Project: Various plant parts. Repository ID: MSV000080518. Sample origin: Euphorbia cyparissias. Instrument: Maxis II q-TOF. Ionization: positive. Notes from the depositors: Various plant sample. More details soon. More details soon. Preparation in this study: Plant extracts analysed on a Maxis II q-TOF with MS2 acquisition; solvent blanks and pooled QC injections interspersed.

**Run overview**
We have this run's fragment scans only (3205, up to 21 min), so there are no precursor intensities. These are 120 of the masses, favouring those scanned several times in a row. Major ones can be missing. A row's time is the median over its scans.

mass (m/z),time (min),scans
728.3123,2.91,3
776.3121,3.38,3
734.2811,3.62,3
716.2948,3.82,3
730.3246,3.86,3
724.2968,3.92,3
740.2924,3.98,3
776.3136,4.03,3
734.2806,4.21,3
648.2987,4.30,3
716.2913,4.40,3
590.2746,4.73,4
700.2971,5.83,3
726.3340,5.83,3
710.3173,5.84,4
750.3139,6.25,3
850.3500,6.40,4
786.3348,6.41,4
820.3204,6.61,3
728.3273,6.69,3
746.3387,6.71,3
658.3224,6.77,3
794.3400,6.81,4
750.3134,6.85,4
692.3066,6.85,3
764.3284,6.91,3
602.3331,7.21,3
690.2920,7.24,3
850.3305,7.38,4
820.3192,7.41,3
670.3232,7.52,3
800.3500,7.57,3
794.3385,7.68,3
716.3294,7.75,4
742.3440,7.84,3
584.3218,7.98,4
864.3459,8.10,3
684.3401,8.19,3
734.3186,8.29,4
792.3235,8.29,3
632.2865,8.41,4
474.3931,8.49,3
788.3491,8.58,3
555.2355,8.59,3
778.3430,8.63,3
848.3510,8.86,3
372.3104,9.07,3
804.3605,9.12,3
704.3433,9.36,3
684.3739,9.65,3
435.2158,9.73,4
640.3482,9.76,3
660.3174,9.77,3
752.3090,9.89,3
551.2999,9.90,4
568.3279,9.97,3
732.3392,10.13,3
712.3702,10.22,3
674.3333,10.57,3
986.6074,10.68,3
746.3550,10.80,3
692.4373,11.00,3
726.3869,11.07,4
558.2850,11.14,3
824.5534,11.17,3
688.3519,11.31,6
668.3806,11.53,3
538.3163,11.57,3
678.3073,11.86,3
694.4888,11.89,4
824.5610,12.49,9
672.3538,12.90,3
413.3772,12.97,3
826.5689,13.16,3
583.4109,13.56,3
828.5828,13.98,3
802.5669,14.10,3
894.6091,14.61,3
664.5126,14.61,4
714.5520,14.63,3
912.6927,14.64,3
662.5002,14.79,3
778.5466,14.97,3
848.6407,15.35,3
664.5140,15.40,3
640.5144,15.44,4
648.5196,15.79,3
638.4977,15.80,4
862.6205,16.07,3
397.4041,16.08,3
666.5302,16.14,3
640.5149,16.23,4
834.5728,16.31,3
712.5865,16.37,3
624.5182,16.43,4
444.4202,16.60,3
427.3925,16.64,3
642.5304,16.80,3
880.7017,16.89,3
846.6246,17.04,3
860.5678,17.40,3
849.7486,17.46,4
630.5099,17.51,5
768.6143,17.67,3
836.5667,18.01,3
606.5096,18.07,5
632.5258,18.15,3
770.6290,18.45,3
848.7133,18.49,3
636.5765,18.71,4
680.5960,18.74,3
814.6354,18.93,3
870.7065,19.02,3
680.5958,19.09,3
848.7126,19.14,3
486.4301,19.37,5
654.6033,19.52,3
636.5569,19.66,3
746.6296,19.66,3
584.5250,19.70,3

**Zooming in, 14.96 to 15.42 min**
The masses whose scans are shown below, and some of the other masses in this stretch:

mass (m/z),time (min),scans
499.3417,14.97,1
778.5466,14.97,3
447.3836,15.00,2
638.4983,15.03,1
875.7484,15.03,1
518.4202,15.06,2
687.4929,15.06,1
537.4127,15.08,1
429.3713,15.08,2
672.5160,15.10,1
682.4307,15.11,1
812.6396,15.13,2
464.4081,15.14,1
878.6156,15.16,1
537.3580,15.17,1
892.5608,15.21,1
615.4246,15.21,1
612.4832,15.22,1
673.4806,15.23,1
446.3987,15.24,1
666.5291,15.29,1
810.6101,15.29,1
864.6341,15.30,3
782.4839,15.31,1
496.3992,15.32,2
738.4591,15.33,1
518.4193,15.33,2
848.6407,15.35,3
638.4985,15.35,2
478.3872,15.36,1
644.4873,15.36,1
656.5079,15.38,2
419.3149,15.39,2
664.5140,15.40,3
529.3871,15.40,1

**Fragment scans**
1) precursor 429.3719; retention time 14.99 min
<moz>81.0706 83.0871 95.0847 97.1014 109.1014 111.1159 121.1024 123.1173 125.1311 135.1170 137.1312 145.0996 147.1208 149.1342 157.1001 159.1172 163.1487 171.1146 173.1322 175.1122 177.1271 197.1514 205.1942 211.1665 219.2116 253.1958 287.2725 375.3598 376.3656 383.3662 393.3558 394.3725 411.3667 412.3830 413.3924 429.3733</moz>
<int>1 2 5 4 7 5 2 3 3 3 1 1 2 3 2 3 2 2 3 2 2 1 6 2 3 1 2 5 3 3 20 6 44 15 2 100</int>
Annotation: Ion C29H49O2+, likely [M+H]+ of C29H48O2; structure open.

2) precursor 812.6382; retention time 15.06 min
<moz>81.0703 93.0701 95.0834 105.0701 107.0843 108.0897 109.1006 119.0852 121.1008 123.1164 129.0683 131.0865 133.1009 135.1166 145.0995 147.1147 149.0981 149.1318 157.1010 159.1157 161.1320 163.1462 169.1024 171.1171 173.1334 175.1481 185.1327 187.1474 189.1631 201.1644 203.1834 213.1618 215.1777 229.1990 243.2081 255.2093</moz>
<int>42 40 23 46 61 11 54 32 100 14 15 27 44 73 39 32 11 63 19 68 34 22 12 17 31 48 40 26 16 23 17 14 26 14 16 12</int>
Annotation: Tentative composition C50H86NO7+. Estimated probability 0.75.
Fragment ions: 81.0703 C6H9+; 93.0701 C7H9+; 105.0701 C8H9+; 107.0843 C8H11+; 109.1006 C8H13+; 119.0852 C9H11+; 121.1008 C9H13+; 123.1164 C9H15+; 131.0865 C10H11+; 133.1009 C10H13+; 135.1166 C10H15+; 149.1318 C11H17+; 157.1010 C12H13+; 159.1157 C12H15+; 161.1320 C12H17+; 169.1024 C13H13+; 171.1171 C13H15+; 173.1334 C13H17+; 175.1481 C13H19+; 185.1327 C14H17+; 187.1474 C14H19+; 189.1631 C14H21+; 201.1644 C15H21+; 215.1777 C16H23+; 255.2093 C19H27+

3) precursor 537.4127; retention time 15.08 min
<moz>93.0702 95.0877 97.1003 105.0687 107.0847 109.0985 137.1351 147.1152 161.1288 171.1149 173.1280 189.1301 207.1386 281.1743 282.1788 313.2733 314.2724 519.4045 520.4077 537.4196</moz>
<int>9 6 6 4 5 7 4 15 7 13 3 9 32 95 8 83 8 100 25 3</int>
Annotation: Tentative composition C32H57O6+.
Fragment ions: 93.0702 C7H9+; 97.1003 C7H13+; 107.0847 C8H11+; 207.1386 C13H19O2+; 281.1743 C16H25O4+; 313.2733 C19H37O3+; 519.4045 C32H55O5+ loss of H2O; 537.4196 precursor

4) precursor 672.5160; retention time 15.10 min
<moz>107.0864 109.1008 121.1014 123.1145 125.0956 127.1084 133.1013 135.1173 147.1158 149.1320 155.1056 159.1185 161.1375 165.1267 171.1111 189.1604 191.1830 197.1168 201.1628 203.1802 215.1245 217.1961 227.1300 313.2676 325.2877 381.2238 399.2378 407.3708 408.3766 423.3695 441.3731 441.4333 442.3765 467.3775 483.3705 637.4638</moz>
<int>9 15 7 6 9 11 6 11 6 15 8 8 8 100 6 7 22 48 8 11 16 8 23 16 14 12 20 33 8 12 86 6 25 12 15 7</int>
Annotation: Tentative composition C41H70NO6+. Estimated probability 0.58.
Fragment ions: 107.0864 C8H11+; 109.1008 C8H13+; 121.1014 C9H13+; 125.0956 C8H13O+; 133.1013 C10H13+; 135.1173 C10H15+; 147.1158 C11H15+; 149.1320 C11H17+; 155.1056 C9H15O2+; 165.1267 C11H17O+; 197.1168 C11H17O3+; 201.1628 C15H21+; 203.1802 C15H23+; 217.1961 C16H25+; 227.1300 C15H17NO+•; 325.2877 C24H37+; 399.2378 C24H33NO4+•; 441.3731 C30H49O2+; 467.3775 C31H49NO2+•

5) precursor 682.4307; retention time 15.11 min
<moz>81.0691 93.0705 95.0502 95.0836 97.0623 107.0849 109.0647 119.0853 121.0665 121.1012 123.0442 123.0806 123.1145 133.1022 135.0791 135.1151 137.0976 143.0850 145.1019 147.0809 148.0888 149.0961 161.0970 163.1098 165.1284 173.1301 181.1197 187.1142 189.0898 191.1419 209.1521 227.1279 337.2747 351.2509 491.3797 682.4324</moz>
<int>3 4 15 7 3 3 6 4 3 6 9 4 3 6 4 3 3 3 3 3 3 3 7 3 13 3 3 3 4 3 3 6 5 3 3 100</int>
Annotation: Small ions: 165.1284 C11H17O+, 145.1019 C11H13+, 133.1022 C10H13+, 121.1012 C9H13+, 119.0853 C9H11+, 95.0502 C6H7O+, 93.0705 C7H9+. No confident formula. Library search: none.

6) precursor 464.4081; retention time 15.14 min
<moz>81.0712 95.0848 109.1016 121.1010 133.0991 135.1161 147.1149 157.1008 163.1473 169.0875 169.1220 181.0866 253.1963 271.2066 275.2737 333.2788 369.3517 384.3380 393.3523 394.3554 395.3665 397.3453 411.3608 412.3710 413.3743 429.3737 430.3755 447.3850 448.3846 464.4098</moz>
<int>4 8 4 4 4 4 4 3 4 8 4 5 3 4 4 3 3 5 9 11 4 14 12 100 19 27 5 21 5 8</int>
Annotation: Ion C29H54NO3+, likely [M+NH4]+ of C29H50O3; structure open. Estimated probability 0.85. Class: Steroids and steroid derivatives.
Fragment ions: 95.0848 C7H11+; 135.1161 C10H15+; 181.0866 C10H13O3+; 275.2737 C20H35+; 393.3523 C29H45+; 397.3453 C28H45O+; 411.3608 C29H47O+ loss of 2 H2O + NH3; 412.3710 C29H48O+•; 429.3737 C29H49O2+ loss of H2O + NH3; 447.3850 C29H51O3+ loss of NH3; 464.4098 precursor

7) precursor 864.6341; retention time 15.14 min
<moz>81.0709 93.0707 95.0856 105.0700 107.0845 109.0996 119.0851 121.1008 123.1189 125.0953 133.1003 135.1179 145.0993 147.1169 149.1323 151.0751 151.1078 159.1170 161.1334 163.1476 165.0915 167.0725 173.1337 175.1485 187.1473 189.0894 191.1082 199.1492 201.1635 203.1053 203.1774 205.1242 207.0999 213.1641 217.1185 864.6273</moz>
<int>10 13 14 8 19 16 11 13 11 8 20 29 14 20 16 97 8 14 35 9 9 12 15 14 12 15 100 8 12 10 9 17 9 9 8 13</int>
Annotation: Small ions: 173.1337 C13H17+, 161.1334 C12H17+, 159.1170 C12H15+, 149.1323 C11H17+, 147.1169 C11H15+, 135.1179 C10H15+, 121.1008 C9H13+, 119.0851 C9H11+, 105.0700 C8H9+, 95.0856 C7H11+, 93.0707 C7H9+, 81.0709 C6H9+. No confident formula. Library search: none.

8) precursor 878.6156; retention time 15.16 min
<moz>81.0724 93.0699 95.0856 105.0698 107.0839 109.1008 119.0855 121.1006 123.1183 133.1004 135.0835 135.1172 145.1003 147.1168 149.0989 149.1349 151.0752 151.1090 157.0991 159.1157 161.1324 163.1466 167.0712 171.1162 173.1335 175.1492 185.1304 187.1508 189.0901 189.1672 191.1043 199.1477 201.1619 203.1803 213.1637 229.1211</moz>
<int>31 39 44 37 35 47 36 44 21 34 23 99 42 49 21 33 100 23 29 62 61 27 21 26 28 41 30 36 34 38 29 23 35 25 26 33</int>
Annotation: Small ions: 173.1335 C13H17+, 161.1324 C12H17+, 147.1168 C11H15+, 135.1172 C10H15+, 119.0855 C9H11+, 109.1008 C8H13+, 105.0698 C8H9+, 95.0856 C7H11+, 93.0699 C7H9+. No confident formula. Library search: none.

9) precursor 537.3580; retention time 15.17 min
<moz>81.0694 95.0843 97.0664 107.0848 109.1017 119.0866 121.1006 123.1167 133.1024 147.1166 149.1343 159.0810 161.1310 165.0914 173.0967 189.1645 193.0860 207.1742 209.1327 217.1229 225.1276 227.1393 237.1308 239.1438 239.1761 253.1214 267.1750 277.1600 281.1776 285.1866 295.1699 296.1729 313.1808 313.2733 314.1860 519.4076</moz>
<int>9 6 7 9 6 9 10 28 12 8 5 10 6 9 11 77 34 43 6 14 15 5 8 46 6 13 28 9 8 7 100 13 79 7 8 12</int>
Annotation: Small ions: 147.1166 C11H15+, 133.1024 C10H13+, 123.1167 C9H15+, 119.0866 C9H11+, 109.1017 C8H13+. Tentative formulas, best first: C34H49O5+ 0.40. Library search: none.

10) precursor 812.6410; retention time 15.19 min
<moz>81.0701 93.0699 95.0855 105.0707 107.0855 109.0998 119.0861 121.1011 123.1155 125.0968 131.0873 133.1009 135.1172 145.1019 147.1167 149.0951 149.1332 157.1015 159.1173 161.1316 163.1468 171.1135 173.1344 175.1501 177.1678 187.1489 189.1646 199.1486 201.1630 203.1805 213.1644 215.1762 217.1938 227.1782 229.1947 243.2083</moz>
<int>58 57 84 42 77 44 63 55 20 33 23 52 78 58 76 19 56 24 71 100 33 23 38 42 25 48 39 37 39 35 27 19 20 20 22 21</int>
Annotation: Tentative composition C50H86NO7+. Estimated probability 0.75.
Fragment ions: 81.0701 C6H9+; 93.0699 C7H9+; 95.0855 C7H11+; 105.0707 C8H9+; 107.0855 C8H11+; 119.0861 C9H11+; 121.1011 C9H13+; 123.1155 C9H15+; 125.0968 C8H13O+; 133.1009 C10H13+; 135.1172 C10H15+; 145.1019 C11H13+; 147.1167 C11H15+; 149.0951 C10H13O+; 149.1332 C11H17+; 157.1015 C12H13+; 159.1173 C12H15+; 161.1316 C12H17+; 187.1489 C14H19+; 189.1646 C14H21+; 199.1486 C15H19+; 201.1630 C15H21+; 203.1805 C15H23+; 213.1644 C16H21+; 217.1938 C16H25+; 227.1782 C17H23+; 229.1947 C17H25+

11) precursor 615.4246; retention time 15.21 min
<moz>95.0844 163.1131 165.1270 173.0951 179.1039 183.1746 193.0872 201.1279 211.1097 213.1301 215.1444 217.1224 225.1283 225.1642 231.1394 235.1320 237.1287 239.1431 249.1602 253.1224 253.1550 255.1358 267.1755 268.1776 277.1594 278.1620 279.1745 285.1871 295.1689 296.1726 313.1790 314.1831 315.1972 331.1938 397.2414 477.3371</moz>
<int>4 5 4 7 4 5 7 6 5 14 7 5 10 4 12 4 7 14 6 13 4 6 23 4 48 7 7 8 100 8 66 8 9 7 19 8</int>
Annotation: Tentative composition C37H59O7+. Estimated probability 0.84.
Fragment ions: 95.0844 C7H11+; 165.1270 C11H17O+; 173.0951 C12H13O+; 183.1746 C12H23O+; 193.0872 C11H13O3+; 201.1279 C14H17O+; 215.1444 C15H19O+; 217.1224 C14H17O2+; 225.1283 C16H17O+; 225.1642 C17H21+; 231.1394 C15H19O2+; 235.1320 C14H19O3+; 237.1287 C17H17O+; 239.1431 C17H19O+; 253.1224 C17H17O2+; 267.1755 C19H23O+; 277.1594 C20H21O+; 279.1745 C20H23O+; 285.1871 C19H25O2+; 295.1689 C20H23O2+; 313.1790 C20H25O3+; 315.1972 C20H27O3+

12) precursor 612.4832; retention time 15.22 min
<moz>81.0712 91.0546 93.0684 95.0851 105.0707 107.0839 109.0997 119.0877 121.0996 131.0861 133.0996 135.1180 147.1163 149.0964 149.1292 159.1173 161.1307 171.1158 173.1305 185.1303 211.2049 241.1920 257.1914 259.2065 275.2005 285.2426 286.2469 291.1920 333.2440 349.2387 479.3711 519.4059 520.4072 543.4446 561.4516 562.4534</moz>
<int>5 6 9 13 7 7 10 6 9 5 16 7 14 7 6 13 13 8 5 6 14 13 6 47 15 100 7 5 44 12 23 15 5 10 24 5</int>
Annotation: Small ions: 159.1173 C12H15+, 135.1180 C10H15+, 131.0861 C10H11+, 105.0707 C8H9+, 95.0851 C7H11+, 91.0546 C7H7+. No confident formula. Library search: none.

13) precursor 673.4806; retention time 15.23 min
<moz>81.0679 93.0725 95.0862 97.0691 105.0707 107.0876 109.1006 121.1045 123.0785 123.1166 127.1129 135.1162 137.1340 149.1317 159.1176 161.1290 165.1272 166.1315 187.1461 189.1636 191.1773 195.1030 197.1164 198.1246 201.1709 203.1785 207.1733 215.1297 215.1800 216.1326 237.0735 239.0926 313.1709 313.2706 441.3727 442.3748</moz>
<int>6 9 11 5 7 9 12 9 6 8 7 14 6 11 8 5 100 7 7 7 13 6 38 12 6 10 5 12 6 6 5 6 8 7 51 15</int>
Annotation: Small ions: 159.1176 C12H15+, 127.1129 C8H15O+, 123.1166 C9H15+, 105.0707 C8H9+, 95.0862 C7H11+. No confident formula. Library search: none.

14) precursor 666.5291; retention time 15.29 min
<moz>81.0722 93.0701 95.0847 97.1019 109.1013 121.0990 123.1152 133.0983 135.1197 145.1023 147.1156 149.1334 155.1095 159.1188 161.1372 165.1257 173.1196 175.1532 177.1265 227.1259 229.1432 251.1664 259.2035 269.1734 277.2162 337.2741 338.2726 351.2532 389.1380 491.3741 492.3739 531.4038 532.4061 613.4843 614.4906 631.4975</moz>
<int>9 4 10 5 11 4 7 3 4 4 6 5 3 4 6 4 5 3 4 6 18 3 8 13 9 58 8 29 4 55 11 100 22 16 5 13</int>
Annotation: Tentative composition C39H72NO7+. Estimated probability 0.65.
Fragment ions: 95.0847 C7H11+; 97.1019 C7H13+; 109.1013 C8H13+; 147.1156 C11H15+; 149.1334 C11H17+; 177.1265 C12H17O+; 229.1432 C12H21O4+; 269.1734 C15H25O4+; 277.2162 C18H29O2+; 337.2741 C21H37O3+; 351.2532 C21H35O4+; 491.3741 C30H51O5+; 613.4843 C39H65O5+ loss of 2 H2O + NH3; 631.4975 C39H67O6+ loss of H2O + NH3

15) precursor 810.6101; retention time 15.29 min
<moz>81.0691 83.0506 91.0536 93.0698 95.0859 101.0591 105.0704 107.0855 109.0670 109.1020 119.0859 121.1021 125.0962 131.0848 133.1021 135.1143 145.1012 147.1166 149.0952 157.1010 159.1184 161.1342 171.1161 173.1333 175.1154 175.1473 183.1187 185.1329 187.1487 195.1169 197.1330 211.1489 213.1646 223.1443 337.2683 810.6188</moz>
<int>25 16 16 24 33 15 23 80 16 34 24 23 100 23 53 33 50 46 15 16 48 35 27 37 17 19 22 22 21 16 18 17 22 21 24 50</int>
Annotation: Small ions: 173.1333 C13H17+, 157.1010 C12H13+, 147.1166 C11H15+, 145.1012 C11H13+, 133.1021 C10H13+, 121.1021 C9H13+, 119.0859 C9H11+, 109.1020 C8H13+, 107.0855 C8H11+, 105.0704 C8H9+, 95.0859 C7H11+, 93.0698 C7H9+. No confident formula. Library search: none.

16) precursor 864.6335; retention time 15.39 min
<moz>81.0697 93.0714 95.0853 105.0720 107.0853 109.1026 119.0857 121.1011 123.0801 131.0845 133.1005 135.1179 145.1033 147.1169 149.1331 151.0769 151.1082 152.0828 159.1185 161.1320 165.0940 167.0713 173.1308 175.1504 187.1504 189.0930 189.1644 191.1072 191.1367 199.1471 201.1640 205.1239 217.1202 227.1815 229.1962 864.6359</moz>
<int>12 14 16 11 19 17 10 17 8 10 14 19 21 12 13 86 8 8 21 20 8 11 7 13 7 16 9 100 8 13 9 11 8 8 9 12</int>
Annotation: Small ions: 149.1331 C11H17+, 147.1169 C11H15+, 135.1179 C10H15+, 121.1011 C9H13+, 119.0857 C9H11+, 107.0853 C8H11+, 95.0853 C7H11+, 81.0697 C6H9+. No confident formula. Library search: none.

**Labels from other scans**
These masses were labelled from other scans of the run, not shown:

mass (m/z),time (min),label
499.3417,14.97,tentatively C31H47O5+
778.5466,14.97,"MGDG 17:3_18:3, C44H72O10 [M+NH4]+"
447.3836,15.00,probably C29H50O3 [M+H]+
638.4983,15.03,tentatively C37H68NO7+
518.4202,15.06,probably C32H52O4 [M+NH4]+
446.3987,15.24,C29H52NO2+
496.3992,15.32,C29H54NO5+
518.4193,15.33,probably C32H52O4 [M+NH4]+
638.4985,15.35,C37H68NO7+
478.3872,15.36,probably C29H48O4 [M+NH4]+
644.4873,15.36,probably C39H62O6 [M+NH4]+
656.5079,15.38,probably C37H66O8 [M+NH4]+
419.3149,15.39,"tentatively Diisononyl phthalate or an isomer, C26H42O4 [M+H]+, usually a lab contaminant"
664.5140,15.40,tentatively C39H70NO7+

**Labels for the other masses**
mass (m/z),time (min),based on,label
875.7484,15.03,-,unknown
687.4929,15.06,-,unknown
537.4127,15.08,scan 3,tentatively C32H57O6+
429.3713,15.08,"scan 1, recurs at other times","probably C29H48O2 [M+H]+ (perhaps background, or a peak's tail)"
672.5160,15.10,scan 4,tentatively C41H70NO6+
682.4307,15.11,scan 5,unknown
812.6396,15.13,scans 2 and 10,tentatively C50H86NO7+
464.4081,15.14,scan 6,probably C29H50O3 [M+NH4]+
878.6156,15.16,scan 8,unknown
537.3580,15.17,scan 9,unknown
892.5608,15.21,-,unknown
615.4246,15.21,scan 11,tentatively C37H59O7+
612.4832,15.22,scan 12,unknown
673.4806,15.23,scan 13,unknown
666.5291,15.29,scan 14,tentatively C39H72NO7+
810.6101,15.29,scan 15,unknown
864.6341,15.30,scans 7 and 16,unknown
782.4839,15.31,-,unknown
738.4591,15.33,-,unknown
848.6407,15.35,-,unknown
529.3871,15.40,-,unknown